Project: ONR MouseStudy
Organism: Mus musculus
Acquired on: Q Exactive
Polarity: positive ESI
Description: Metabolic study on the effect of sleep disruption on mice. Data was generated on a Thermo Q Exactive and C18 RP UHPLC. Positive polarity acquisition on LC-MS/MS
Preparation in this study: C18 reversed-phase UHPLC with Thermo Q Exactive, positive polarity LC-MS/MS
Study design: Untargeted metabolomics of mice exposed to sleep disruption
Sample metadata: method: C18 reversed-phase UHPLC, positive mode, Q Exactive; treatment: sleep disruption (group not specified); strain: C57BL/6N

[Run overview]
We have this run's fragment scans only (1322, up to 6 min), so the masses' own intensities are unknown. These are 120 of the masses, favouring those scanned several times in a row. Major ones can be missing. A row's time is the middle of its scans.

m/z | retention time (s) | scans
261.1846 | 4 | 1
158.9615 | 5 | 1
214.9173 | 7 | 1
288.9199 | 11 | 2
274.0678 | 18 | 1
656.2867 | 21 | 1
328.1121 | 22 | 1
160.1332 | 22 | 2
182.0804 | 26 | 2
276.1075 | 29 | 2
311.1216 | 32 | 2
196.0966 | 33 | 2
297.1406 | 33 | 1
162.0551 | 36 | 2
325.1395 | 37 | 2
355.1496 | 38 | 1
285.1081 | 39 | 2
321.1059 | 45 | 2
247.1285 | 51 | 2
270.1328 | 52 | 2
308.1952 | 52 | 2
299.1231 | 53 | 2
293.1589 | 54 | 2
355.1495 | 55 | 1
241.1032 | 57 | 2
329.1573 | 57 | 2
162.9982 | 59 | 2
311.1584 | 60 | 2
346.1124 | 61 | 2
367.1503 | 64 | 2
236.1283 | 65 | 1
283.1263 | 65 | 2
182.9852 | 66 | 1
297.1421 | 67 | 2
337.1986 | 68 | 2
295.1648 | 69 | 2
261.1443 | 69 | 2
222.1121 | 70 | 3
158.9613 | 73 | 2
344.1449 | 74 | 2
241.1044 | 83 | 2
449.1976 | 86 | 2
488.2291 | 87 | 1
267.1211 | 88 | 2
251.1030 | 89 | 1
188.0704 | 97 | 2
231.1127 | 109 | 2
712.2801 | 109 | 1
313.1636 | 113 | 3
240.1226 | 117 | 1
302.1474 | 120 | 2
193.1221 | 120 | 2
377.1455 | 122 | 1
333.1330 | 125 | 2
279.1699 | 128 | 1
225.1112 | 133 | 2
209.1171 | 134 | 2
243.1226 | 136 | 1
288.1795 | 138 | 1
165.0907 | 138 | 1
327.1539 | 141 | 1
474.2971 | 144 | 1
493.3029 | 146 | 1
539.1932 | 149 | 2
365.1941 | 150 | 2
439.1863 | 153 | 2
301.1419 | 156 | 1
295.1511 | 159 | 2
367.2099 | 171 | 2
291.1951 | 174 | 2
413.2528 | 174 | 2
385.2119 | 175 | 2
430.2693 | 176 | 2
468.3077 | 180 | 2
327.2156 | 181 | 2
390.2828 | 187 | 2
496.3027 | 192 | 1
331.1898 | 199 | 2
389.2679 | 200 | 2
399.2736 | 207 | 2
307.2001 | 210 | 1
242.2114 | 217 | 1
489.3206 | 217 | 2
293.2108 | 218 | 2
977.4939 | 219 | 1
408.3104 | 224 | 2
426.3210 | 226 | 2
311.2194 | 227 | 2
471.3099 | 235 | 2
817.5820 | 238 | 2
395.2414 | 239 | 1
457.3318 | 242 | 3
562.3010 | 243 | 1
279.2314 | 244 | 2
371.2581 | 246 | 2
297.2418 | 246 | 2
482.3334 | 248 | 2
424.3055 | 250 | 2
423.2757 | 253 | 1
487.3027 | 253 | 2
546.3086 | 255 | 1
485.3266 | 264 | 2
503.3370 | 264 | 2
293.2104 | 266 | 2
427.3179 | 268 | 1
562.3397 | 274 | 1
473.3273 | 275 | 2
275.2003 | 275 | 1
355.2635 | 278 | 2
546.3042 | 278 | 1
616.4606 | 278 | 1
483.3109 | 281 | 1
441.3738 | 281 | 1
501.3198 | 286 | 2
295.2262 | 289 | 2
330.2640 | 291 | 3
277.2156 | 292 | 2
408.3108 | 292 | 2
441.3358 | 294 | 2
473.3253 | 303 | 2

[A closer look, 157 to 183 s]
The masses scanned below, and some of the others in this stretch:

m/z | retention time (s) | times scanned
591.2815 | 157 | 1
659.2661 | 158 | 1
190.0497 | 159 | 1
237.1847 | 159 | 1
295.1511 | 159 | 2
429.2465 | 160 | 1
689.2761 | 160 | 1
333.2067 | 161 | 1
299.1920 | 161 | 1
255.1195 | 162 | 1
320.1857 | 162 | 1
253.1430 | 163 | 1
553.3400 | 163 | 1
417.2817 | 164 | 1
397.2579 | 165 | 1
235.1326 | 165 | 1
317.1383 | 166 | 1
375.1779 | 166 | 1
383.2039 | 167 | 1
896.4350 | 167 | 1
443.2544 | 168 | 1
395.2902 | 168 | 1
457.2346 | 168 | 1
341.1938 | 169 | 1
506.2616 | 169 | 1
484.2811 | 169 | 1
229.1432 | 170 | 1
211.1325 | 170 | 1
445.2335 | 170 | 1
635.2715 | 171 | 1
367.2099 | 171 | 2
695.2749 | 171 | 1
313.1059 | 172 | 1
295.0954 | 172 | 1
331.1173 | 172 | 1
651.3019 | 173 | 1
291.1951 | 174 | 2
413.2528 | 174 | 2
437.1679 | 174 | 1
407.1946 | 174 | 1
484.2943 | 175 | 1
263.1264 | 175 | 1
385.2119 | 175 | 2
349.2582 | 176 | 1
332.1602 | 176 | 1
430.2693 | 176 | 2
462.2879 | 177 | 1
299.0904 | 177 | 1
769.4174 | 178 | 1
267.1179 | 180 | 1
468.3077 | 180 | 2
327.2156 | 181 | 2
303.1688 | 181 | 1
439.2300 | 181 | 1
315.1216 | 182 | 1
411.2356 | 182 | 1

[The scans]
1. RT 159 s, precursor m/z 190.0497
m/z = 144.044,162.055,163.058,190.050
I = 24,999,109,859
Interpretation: Likely formula C10H7NO3 ([M+H]+, ion C10H8NO3+).
Peak formulas, by exact mass: 162.055 C9H8NO2+ loss of CO; 190.050 C10H8NO3+ (precursor)
Chance of each structure for C10H7NO3 [M+H]+: Kynurenic acid, O=C(O)c1cc(=O)c2ccccc2[nH]1 (0.41); 8-hydroxy-2-quinolinecarboxylic acid, O=C(O)c1ccc2cccc(O)c2n1 (0.07); other (0.52)

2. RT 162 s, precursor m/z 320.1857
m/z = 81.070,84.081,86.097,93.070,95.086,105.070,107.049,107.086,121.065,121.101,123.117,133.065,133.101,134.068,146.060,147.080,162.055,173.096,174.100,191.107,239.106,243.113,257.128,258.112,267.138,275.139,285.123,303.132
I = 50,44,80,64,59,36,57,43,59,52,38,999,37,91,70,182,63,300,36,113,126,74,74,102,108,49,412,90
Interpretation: Likely formula C18H22O4 ([M+NH4]+, ion C18H26NO4+).
Peak formulas, by exact mass: 81.070 C6H9+; 93.070 C7H9+; 95.086 C7H11+; 107.049 C7H7O+; 107.086 C8H11+; 121.065 C8H9O+ loss of C10H17NO3; 133.065 C9H9O+ loss of C9H17NO3; 147.080 C10H11O+ loss of C8H15NO3; 162.055 C9H8NO2+ loss of C9H18O2; 173.096 C12H13O+ loss of C6H13NO3; 191.107 C12H15O2+ loss of C6H11NO2; 239.106 C16H15O2+; 258.112 C15H16NO3+; 267.138 C18H19O2+ loss of 2 H2O + NH3

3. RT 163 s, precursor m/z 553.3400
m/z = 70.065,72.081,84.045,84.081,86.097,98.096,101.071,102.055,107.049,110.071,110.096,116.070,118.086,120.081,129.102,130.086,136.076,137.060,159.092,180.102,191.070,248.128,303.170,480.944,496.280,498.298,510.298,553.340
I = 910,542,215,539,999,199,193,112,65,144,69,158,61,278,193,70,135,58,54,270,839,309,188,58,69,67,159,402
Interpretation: Likely formula C31H44N4O5 ([M+H]+, ion C31H45N4O5+). A better scan would help confirm this.
Peak formulas, by exact mass: 70.065 C4H8N+; 72.081 C4H10N+; 84.045 C4H6NO+; 84.081 C5H10N+; 86.097 C5H12N+; 98.096 C6H12N+; 101.071 C4H9N2O+; 102.055 C4H8NO2+; 107.049 C7H7O+; 110.071 C5H8N3+; 110.096 C7H12N+; 116.070 C5H10NO2+; 118.086 C5H12NO2+; 120.081 C8H10N+; 129.102 C6H13N2O+; 130.086 C6H12NO2+; 136.076 C8H10NO+; 137.060 C8H9O2+; 159.092 C10H11N2+; 180.102 C10H14NO2+; 191.070 C11H11O3+; 248.128 C14H18NO3+; 303.170 C17H23N2O3+; 496.280 C28H38N3O5+ loss of C3H7N; 498.298 C28H40N3O5+ loss of C3H5N; 510.298 C29H40N3O5+ loss of C2H5N; 553.340 C31H45N4O5+ (precursor)

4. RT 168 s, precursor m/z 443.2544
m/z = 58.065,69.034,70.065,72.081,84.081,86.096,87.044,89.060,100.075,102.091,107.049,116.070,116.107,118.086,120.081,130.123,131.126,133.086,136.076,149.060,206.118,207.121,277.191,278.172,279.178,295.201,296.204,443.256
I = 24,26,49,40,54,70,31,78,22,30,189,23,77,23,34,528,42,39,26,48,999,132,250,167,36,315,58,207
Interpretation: Likely formula C25H34N2O5 ([M+H]+, ion C25H35N2O5+).
Peak formulas, by exact mass: 70.065 C4H8N+; 84.081 C5H10N+; 86.096 C5H12N+; 107.049 C7H7O+; 116.107 C6H14NO+; 130.123 C7H16NO+; 149.060 C9H9O2+; 206.118 C12H16NO2+; 277.191 C16H25N2O2+ loss of C9H10O3; 295.201 C16H27N2O3+ loss of C9H8O2; 443.256 C25H35N2O5+ (precursor)
Chance of each structure for C25H34N2O5 [M+H]+: O=C(CCc1ccc(O)cc1)NCCCN(CCCCO)C(=O)CCc1ccc(O)cc1 (in silico) (0.18); other (0.82)

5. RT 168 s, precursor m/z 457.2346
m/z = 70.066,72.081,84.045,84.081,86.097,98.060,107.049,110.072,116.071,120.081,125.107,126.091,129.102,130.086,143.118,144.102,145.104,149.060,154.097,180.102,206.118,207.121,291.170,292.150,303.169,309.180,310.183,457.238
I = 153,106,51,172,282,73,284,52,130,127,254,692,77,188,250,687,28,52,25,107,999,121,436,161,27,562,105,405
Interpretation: Ion formula probably C25H33N2O6+.
Peak formulas, by exact mass: 70.066 C4H8N+; 72.081 C4H10N+; 84.045 C4H6NO+; 84.081 C5H10N+; 86.097 C5H12N+; 98.060 C5H8NO+; 107.049 C7H7O+; 116.071 C5H10NO2+; 120.081 C8H10N+; 125.107 C7H13N2+; 126.091 C7H12NO+; 129.102 C6H13N2O+; 130.086 C6H12NO2+; 143.118 C7H15N2O+; 144.102 C7H14NO2+; 149.060 C9H9O2+; 180.102 C10H14NO2+; 206.118 C12H16NO2+; 291.170 C16H23N2O3+ loss of C9H10O3; 309.180 C16H25N2O4+ loss of C9H8O2; 457.238 C25H33N2O6+ (precursor)
Chance of each structure for C25H32N2O6 [M+H]+: O=C(O)CCCN(CCCNC(=O)CCc1ccc(O)cc1)C(=O)CCc1ccc(O)cc1 (in silico) (0.12); other (0.88)

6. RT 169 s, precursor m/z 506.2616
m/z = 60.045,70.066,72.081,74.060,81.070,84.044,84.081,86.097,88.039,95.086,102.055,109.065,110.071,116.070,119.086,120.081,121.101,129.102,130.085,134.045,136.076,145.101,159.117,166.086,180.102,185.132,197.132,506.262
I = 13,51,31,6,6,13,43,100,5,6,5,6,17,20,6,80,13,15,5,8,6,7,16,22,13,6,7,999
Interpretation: Low-mass fragments fit 159.117 C12H15+, 145.101 C11H13+, 120.081 C8H10N+, 119.086 C9H11+, 116.070 C5H10NO2+, 110.071 C5H8N3+, 102.055 C4H8NO2+, 95.086 C7H11+, 88.039 C3H6NO2+, 86.097 C5H12N+, 84.081 C5H10N+, 84.044 C4H6NO+, 81.070 C6H9+, 74.060 C3H8NO+, 72.081 C4H10N+, 70.066 C4H8N+, 60.045 C2H6NO+. No confident formula. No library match.

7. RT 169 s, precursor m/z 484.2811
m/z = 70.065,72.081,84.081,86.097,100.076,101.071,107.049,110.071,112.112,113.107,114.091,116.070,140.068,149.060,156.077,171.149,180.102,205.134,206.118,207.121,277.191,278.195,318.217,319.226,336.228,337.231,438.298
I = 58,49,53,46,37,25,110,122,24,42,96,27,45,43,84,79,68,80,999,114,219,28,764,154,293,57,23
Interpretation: [M+H]+ of C27H37N3O5; best candidate, uncertain: CC(=O)NCCCCN(CCCNC(=O)CCc1ccc(O)cc1)C(=O)CCc1ccc(O)cc1. A better scan would help confirm this.
Peak formulas, by exact mass: 70.065 C4H8N+; 72.081 C4H10N+; 84.081 C5H10N+; 86.097 C5H12N+; 107.049 C7H7O+; 110.071 C5H8N3+; 113.107 C6H13N2+; 114.091 C6H12NO+; 149.060 C9H9O2+; 156.077 C6H10N3O2+; 171.149 C9H19N2O+; 180.102 C10H14NO2+; 205.134 C12H17N2O+; 206.118 C12H16NO2+; 277.191 C16H25N2O2+; 318.217 C18H28N3O2+ loss of C9H10O3; 319.226 C20H31O3+ loss of C7H7N3O2; 336.228 C18H30N3O3+ loss of C9H8O2
Chance of each structure for C27H37N3O5 [M+H]+: CC(=O)NCCCCN(CCCNC(=O)CCc1ccc(O)cc1)C(=O)CCc1ccc(O)cc1 (0.57); other (0.43)

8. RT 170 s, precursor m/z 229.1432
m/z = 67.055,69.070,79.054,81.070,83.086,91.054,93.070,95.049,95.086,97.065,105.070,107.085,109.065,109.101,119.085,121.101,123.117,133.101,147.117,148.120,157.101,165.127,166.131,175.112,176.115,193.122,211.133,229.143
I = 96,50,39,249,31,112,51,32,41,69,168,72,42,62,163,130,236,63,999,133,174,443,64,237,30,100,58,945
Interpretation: Likely the lipid FA 12:2;O2 (C12H20O4, [M+H]+).
Peak formulas, by exact mass: 67.055 C5H7+ loss of C7H14O4; 69.070 C5H9+ loss of C7H12O4; 81.070 C6H9+ loss of C6H12O4; 91.054 C7H7+; 93.070 C7H9+ loss of C5H12O4; 95.086 C7H11+ loss of C5H10O4; 97.065 C6H9O+ loss of C6H12O3; 105.070 C8H9+; 107.085 C8H11+ loss of C4H10O4; 109.065 C7H9O+ loss of C5H12O3; 109.101 C8H13+ loss of C4H8O4; 119.085 C9H11+; 123.117 C9H15+ loss of C3H6O4; 147.117 C11H15+; 157.101 C12H13+; 165.127 C11H17O+ loss of CH2O2 + H2O; 175.112 C12H15O+ loss of 3 H2O; 193.122 C12H17O2+ loss of 2 H2O; 211.133 C12H19O3+ loss of H2O; 229.143 C12H21O4+ (precursor)

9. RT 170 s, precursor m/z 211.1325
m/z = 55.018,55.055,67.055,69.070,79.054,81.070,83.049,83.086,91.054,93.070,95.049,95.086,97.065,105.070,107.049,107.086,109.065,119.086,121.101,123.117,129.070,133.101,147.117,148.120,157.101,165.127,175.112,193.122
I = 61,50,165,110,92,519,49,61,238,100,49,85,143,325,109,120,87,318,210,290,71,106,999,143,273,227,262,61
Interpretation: Comes out with scan 8, and the two masses fit one molecule, C12H20O4, as [M+H]+ there and [M+H-H2O]+ here. Tentatively the lipid FA 12:2;O2 (C12H20O4, [M+H-H2O]+).
Peak formulas, by exact mass: 55.018 C3H3O+ loss of C9H16O2; 55.055 C4H7+ loss of C8H12O3; 67.055 C5H7+ loss of C7H12O3; 69.070 C5H9+ loss of C7H10O3; 79.054 C6H7+ loss of C6H12O3; 81.070 C6H9+ loss of C6H10O3; 83.049 C5H7O+ loss of C7H12O2; 83.086 C6H11+ loss of C6H8O3; 91.054 C7H7+ loss of C5H12O3; 93.070 C7H9+ loss of C5H10O3; 95.049 C6H7O+ loss of C6H12O2; 95.086 C7H11+ loss of C5H8O3; 97.065 C6H9O+ loss of C6H10O2; 105.070 C8H9+ loss of C4H10O3; 107.049 C7H7O+ loss of C5H12O2; 107.086 C8H11+ loss of C4H8O3; 109.065 C7H9O+ loss of C5H10O2; 119.086 C9H11+ loss of C3H8O3; 123.117 C9H15+ loss of C3H4O3; 129.070 C10H9+; 147.117 C11H15+ loss of CH2O2 + H2O; 157.101 C12H13+ loss of 3 H2O; 165.127 C11H17O+ loss of CH2O2; 175.112 C12H15O+ loss of 2 H2O; 193.122 C12H17O2+ loss of H2O

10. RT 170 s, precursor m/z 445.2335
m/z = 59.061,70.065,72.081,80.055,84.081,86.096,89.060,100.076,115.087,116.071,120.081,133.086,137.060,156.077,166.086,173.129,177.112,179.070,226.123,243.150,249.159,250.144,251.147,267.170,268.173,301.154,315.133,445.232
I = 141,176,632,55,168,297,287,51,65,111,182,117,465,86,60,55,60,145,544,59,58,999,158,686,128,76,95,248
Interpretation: [M+H]+ of C24H32N2O6; best candidate, uncertain: JBIR-94, COc1cc(CCC(=O)NCCCCNC(=O)CCc2ccc(O)c(OC)c2)ccc1O. Class: Phenols.
Peak formulas, by exact mass: 59.061 C2H7N2+; 70.065 C4H8N+; 72.081 C4H10N+; 84.081 C5H10N+; 86.096 C5H12N+; 100.076 C5H10NO+; 115.087 C5H11N2O+; 116.071 C5H10NO2+; 120.081 C8H10N+; 137.060 C8H9O2+; 166.086 C9H12NO2+; 173.129 C8H17N2O2+; 179.070 C10H11O3+; 226.123 C15H16NO+; 243.150 C15H19N2O+; 249.159 C14H21N2O2+ loss of C10H12O4; 250.144 C14H20NO3+ loss of C10H13NO3; 267.170 C14H23N2O3+ loss of C10H10O3; 301.154 C17H21N2O3+ loss of C7H12O3; 315.133 C17H19N2O4+ loss of C7H14O2; 445.232 C24H33N2O6+ (precursor)
Chance of each structure for C24H32N2O6 [M+H]+: JBIR-94, COc1cc(CCC(=O)NCCCCNC(=O)CCc2ccc(O)c(OC)c2)ccc1O (0.62); other (0.38)

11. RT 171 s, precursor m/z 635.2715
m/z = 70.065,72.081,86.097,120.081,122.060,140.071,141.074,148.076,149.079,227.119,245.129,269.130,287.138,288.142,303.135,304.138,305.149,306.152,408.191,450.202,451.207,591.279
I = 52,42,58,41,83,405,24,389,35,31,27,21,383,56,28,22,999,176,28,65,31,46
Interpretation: Likely formula C33H38N4O9 ([M+H]+, ion C33H39N4O9+). A better scan would help confirm this.
Peak formulas, by exact mass: 70.065 C4H8N+; 72.081 C4H10N+; 86.097 C5H12N+; 120.081 C8H10N+; 122.060 C7H8NO+; 140.071 C7H10NO2+; 148.076 C9H10NO+; 287.138 C16H19N2O3+; 305.149 C16H21N2O4+; 450.202 C25H28N3O5+ loss of C8H11NO4; 591.279 C32H39N4O7+ loss of CO2

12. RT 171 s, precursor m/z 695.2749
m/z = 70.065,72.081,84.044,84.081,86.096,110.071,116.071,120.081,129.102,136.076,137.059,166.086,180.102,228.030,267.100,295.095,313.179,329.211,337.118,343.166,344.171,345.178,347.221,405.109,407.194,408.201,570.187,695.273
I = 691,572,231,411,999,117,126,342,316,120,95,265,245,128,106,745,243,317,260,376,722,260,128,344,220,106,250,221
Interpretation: Low-mass fragments fit 129.102 C6H13N2O+, 120.081 C8H10N+, 116.071 C5H10NO2+, 110.071 C5H8N3+, 86.096 C5H12N+, 84.081 C5H10N+, 84.044 C4H6NO+, 72.081 C4H10N+, 70.065 C4H8N+. No confident formula. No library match.

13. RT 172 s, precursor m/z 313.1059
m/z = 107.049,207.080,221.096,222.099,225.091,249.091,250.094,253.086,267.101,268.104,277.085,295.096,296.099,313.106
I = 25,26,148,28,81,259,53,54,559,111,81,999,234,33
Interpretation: Likely formula C18H16O5 ([M+H]+, ion C18H17O5+).
Peak formulas, by exact mass: 221.096 C16H13O+ loss of C2H4O4; 225.091 C15H13O2+ loss of C3H4O3; 249.091 C17H13O2+ loss of CH2O2 + H2O; 253.086 C16H13O3+ loss of C2H4O2; 267.101 C17H15O3+ loss of CH2O2; 277.085 C18H13O3+ loss of 2 H2O; 295.096 C18H15O4+ loss of H2O; 313.106 C18H17O5+ (precursor)

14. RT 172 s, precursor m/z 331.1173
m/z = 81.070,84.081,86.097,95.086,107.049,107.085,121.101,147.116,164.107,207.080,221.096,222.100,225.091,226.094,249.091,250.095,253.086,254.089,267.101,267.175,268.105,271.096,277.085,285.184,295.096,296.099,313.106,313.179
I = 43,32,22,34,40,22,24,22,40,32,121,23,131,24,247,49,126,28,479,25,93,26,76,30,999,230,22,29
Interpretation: Ion formula probably C18H19O6+. Another ion of the same compound would help confirm this.
Peak formulas, by exact mass: 81.070 C6H9+; 107.049 C7H7O+; 221.096 C16H13O+ loss of C2H6O5; 225.091 C15H13O2+ loss of C3H6O4; 249.091 C17H13O2+; 253.086 C16H13O3+ loss of C2H6O3; 267.101 C17H15O3+ loss of CH2O2 + H2O; 277.085 C18H13O3+ loss of 3 H2O; 295.096 C18H15O4+ loss of 2 H2O

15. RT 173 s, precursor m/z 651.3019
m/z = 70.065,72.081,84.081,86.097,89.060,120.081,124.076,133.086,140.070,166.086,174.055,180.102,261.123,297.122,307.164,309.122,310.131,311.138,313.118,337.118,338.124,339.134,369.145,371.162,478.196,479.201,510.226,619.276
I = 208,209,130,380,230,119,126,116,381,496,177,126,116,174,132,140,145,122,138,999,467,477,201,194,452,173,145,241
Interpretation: Likely formula C34H42N4O9 ([M+H]+, ion C34H43N4O9+).
Peak formulas, by exact mass: 70.065 C4H8N+; 72.081 C4H10N+; 84.081 C5H10N+; 86.097 C5H12N+; 120.081 C8H10N+; 124.076 C7H10NO+; 140.070 C7H10NO2+; 166.086 C9H12NO2+; 174.055 C10H8NO2+; 180.102 C10H14NO2+; 261.123 C14H17N2O3+; 297.122 C17H17N2O3+; 307.164 C16H23N2O4+; 309.122 C18H17N2O3+; 310.131 C18H18N2O3+•; 311.138 C18H19N2O3+; 313.118 C17H17N2O4+; 337.118 C19H17N2O4+; 339.134 C19H19N2O4+; 369.145 C20H21N2O5+; 371.162 C20H23N2O5+; 478.196 C26H28N3O6+ loss of C8H15NO3; 619.276 C33H39N4O8+ loss of CH4O

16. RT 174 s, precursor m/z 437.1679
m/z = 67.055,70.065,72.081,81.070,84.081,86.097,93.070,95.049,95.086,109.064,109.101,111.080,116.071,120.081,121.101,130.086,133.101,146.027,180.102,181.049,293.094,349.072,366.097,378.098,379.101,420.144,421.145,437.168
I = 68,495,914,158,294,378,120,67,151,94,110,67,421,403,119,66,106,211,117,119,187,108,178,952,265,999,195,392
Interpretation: Ion formula probably C24H25N2O6+. A better scan would help confirm this.
Peak formulas, by exact mass: 67.055 C5H7+; 70.065 C4H8N+; 72.081 C4H10N+; 81.070 C6H9+; 84.081 C5H10N+; 86.097 C5H12N+; 93.070 C7H9+; 95.049 C6H7O+; 95.086 C7H11+; 109.064 C7H9O+; 109.101 C8H13+; 111.080 C7H11O+; 116.071 C5H10NO2+; 120.081 C8H10N+; 130.086 C6H12NO2+; 180.102 C10H14NO2+; 181.049 C9H9O4+; 293.094 C17H13N2O3+ loss of C7H12O3; 349.072 C20H13O6+ loss of C4H12N2; 366.097 C20H16NO6+ loss of C4H9N; 378.098 C21H16NO6+ loss of C3H9N; 420.144 C24H22NO6+ loss of NH3; 437.168 C24H25N2O6+ (precursor)

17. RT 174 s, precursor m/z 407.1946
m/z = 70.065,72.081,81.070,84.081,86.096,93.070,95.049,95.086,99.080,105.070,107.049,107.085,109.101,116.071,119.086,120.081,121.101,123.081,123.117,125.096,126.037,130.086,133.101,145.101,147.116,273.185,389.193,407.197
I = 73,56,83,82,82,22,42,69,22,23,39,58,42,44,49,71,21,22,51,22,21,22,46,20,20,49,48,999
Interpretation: Low-mass fragments fit 147.116 C11H15+, 145.101 C11H13+, 125.096 C8H13O+, 123.117 C9H15+, 123.081 C8H11O+, 120.081 C8H10N+, 119.086 C9H11+, 116.071 C5H10NO2+, 109.101 C8H13+, 107.085 C8H11+, 105.070 C8H9+, 95.086 C7H11+, 93.070 C7H9+, 86.096 C5H12N+, 84.081 C5H10N+, 81.070 C6H9+, 72.081 C4H10N+, 70.065 C4H8N+. No confident formula. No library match.

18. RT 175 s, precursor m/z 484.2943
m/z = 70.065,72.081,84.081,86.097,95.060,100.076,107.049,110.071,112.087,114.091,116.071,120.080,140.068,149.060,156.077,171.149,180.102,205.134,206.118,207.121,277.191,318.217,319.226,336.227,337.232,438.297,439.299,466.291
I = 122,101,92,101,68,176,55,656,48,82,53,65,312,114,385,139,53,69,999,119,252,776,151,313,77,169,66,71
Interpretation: Low-mass fragments fit 120.080 C8H10N+, 116.071 C5H10NO2+, 107.049 C7H7O+, 95.060 C5H7N2+, 86.097 C5H12N+, 84.081 C5H10N+, 72.081 C4H10N+, 70.065 C4H8N+. No confident formula. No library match.

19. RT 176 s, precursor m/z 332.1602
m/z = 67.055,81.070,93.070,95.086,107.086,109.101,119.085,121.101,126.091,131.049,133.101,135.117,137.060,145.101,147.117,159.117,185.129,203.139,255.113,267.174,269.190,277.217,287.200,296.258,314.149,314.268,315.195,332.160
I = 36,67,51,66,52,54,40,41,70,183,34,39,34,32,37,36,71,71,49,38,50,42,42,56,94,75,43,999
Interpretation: Ion formula probably C17H22N3O4+. A better scan would help confirm this.
Peak formulas, by exact mass: 67.055 C5H7+; 81.070 C6H9+; 93.070 C7H9+; 95.086 C7H11+; 107.086 C8H11+; 109.101 C8H13+; 119.085 C9H11+; 126.091 C7H12NO+; 131.049 C9H7O+; 135.117 C10H15+ loss of C7H7N3O4; 137.060 C8H9O2+ loss of C9H13N3O2; 145.101 C11H13+ loss of C6H9N3O4; 147.117 C11H15+ loss of C6H7N3O4; 159.117 C12H15+ loss of C5H7N3O4; 185.129 C9H17N2O2+ loss of C8H5NO2; 255.113 C15H15N2O2+ loss of C2H7NO2; 314.149 C17H20N3O3+ loss of H2O; 332.160 C17H22N3O4+ (precursor)
Chance of each structure for C17H18N2O4 [M+NH4]+: DMCM, CCc1c(C(=O)OC)ncc2[nH]c3cc(OC)c(OC)cc3c12 (0.26); other (0.74)

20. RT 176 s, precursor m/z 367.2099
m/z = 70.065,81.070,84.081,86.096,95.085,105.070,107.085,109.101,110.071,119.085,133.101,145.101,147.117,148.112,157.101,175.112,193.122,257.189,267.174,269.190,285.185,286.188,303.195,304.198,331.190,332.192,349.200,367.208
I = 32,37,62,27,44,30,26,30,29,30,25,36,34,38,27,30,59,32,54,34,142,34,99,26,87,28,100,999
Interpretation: Mass differences fit H2O to 349.200, 2 H2O to 331.190, CH2O2 + H2O to 303.195. Low-mass fragments fit 157.101 C12H13+, 148.112 C10H14N+, 147.117 C11H15+, 145.101 C11H13+, 119.085 C9H11+, 109.101 C8H13+, 107.085 C8H11+, 105.070 C8H9+, 95.085 C7H11+, 86.096 C5H12N+, 84.081 C5H10N+, 81.070 C6H9+, 70.065 C4H8N+. Tentative formulas, best first: C19H28N4NaO2+, score 0.08. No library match.

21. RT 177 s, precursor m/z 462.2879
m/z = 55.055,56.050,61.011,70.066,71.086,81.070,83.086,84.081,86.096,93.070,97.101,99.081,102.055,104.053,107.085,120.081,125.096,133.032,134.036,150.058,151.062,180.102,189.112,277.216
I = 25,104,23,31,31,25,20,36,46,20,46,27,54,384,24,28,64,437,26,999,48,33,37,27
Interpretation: Ion formula probably C23H44NO6S+.
Peak formulas, by exact mass: 56.050 C3H6N+; 86.096 C5H12N+; 97.101 C7H13+; 102.055 C4H8NO2+; 104.053 C4H10NS+; 125.096 C8H13O+; 133.032 C5H9O2S+; 150.058 C5H12NO2S+

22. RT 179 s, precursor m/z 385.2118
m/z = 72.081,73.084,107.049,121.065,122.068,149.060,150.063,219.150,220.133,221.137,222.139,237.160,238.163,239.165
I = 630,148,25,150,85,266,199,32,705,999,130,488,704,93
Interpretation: Composition C22H29N2O4+; not identified further.
Peak formulas, by exact mass: 72.081 C4H10N+; 121.065 C8H9O+; 149.060 C9H9O2+; 220.133 C13H18NO2+ loss of C9H11NO2; 237.160 C13H21N2O2+ loss of C9H8O2

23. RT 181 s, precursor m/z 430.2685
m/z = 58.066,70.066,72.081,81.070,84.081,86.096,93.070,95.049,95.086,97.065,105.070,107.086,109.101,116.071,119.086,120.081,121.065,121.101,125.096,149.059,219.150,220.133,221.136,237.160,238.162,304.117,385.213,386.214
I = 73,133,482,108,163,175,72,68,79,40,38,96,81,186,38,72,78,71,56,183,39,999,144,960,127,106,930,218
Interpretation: Mass differences fit C2H7N to 385.213. Low-mass fragments fit 120.081 C8H10N+, 116.071 C5H10NO2+, 109.101 C8H13+, 107.086 C8H11+, 95.086 C7H11+, 95.049 C6H7O+, 93.070 C7H9+, 86.096 C5H12N+, 84.081 C5H10N+, 81.070 C6H9+, 72.081 C4H10N+, 70.066 C4H8N+, 58.066 C3H8N+. Tentative formulas, best first: C24H36N3O4+, score 0.08. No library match.

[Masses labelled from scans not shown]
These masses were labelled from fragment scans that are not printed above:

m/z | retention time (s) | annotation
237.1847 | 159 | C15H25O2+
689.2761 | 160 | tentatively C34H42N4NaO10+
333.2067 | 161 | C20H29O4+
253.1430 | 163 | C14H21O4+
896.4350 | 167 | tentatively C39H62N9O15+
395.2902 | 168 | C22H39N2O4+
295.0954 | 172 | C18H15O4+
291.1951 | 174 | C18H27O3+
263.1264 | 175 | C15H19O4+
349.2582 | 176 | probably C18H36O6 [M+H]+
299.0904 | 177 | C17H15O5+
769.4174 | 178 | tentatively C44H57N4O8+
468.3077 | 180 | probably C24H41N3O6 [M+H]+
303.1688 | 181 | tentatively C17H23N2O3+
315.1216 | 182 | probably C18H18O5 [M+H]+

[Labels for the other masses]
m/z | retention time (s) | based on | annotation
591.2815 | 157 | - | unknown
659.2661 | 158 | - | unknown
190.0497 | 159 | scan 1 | probably C10H7NO3 [M+H]+
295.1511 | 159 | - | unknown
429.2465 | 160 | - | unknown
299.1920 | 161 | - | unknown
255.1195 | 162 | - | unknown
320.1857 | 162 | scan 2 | probably C18H22O4 [M+NH4]+
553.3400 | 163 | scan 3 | probably C31H44N4O5 [M+H]+
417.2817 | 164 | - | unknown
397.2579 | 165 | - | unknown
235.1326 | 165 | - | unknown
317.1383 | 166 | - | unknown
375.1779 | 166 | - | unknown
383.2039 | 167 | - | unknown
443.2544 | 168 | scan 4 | probably C25H34N2O5 [M+H]+
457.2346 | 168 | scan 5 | tentatively C25H33N2O6+
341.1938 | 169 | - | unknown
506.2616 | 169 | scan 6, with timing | probably [M+Na]+ of the molecule that gives 484.2811 (C27H37N3O5)
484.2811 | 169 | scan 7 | tentatively CC(=O)NCCCCN(CCCNC(=O)CCc1ccc(O)cc1)C(=O)CCc1ccc(O)cc1, C27H37N3O5 [M+H]+
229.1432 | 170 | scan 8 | likely FA 12:2;O2, C12H20O4 [M+H]+
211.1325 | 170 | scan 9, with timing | probably [M+H-H2O]+ of the molecule that gives 229.1432 (likely FA 12:2;O2)
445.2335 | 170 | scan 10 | tentatively JBIR-94, C24H32N2O6 [M+H]+
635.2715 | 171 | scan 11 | probably C33H38N4O9 [M+H]+
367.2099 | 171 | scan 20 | unknown
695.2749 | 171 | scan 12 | unknown
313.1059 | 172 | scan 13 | probably C18H16O5 [M+H]+
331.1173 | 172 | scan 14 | tentatively C18H19O6+
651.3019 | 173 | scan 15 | probably C34H42N4O9 [M+H]+
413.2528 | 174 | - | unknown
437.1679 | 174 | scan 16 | tentatively C24H25N2O6+
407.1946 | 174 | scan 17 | unknown
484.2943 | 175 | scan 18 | unknown
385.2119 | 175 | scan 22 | C22H29N2O4+
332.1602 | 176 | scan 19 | tentatively C17H22N3O4+
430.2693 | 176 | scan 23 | unknown
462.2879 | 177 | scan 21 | tentatively C23H44NO6S+
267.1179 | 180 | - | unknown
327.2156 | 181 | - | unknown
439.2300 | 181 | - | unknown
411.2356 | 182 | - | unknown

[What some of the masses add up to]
- At 169 s, 2 masses probably come from one molecule, tentatively CC(=O)NCCCCN(CCCNC(=O)CCc1ccc(O)cc1)C(=O)CCc1ccc(O)cc1 (C27H37N3O5): 484.2811 [M+H]+ and 506.2616 [M+Na]+.
- At 170 s, 2 masses probably come from one molecule, likely FA 12:2;O2 (C12H20O4): 229.1432 [M+H]+ and 211.1325 [M+H-H2O]+.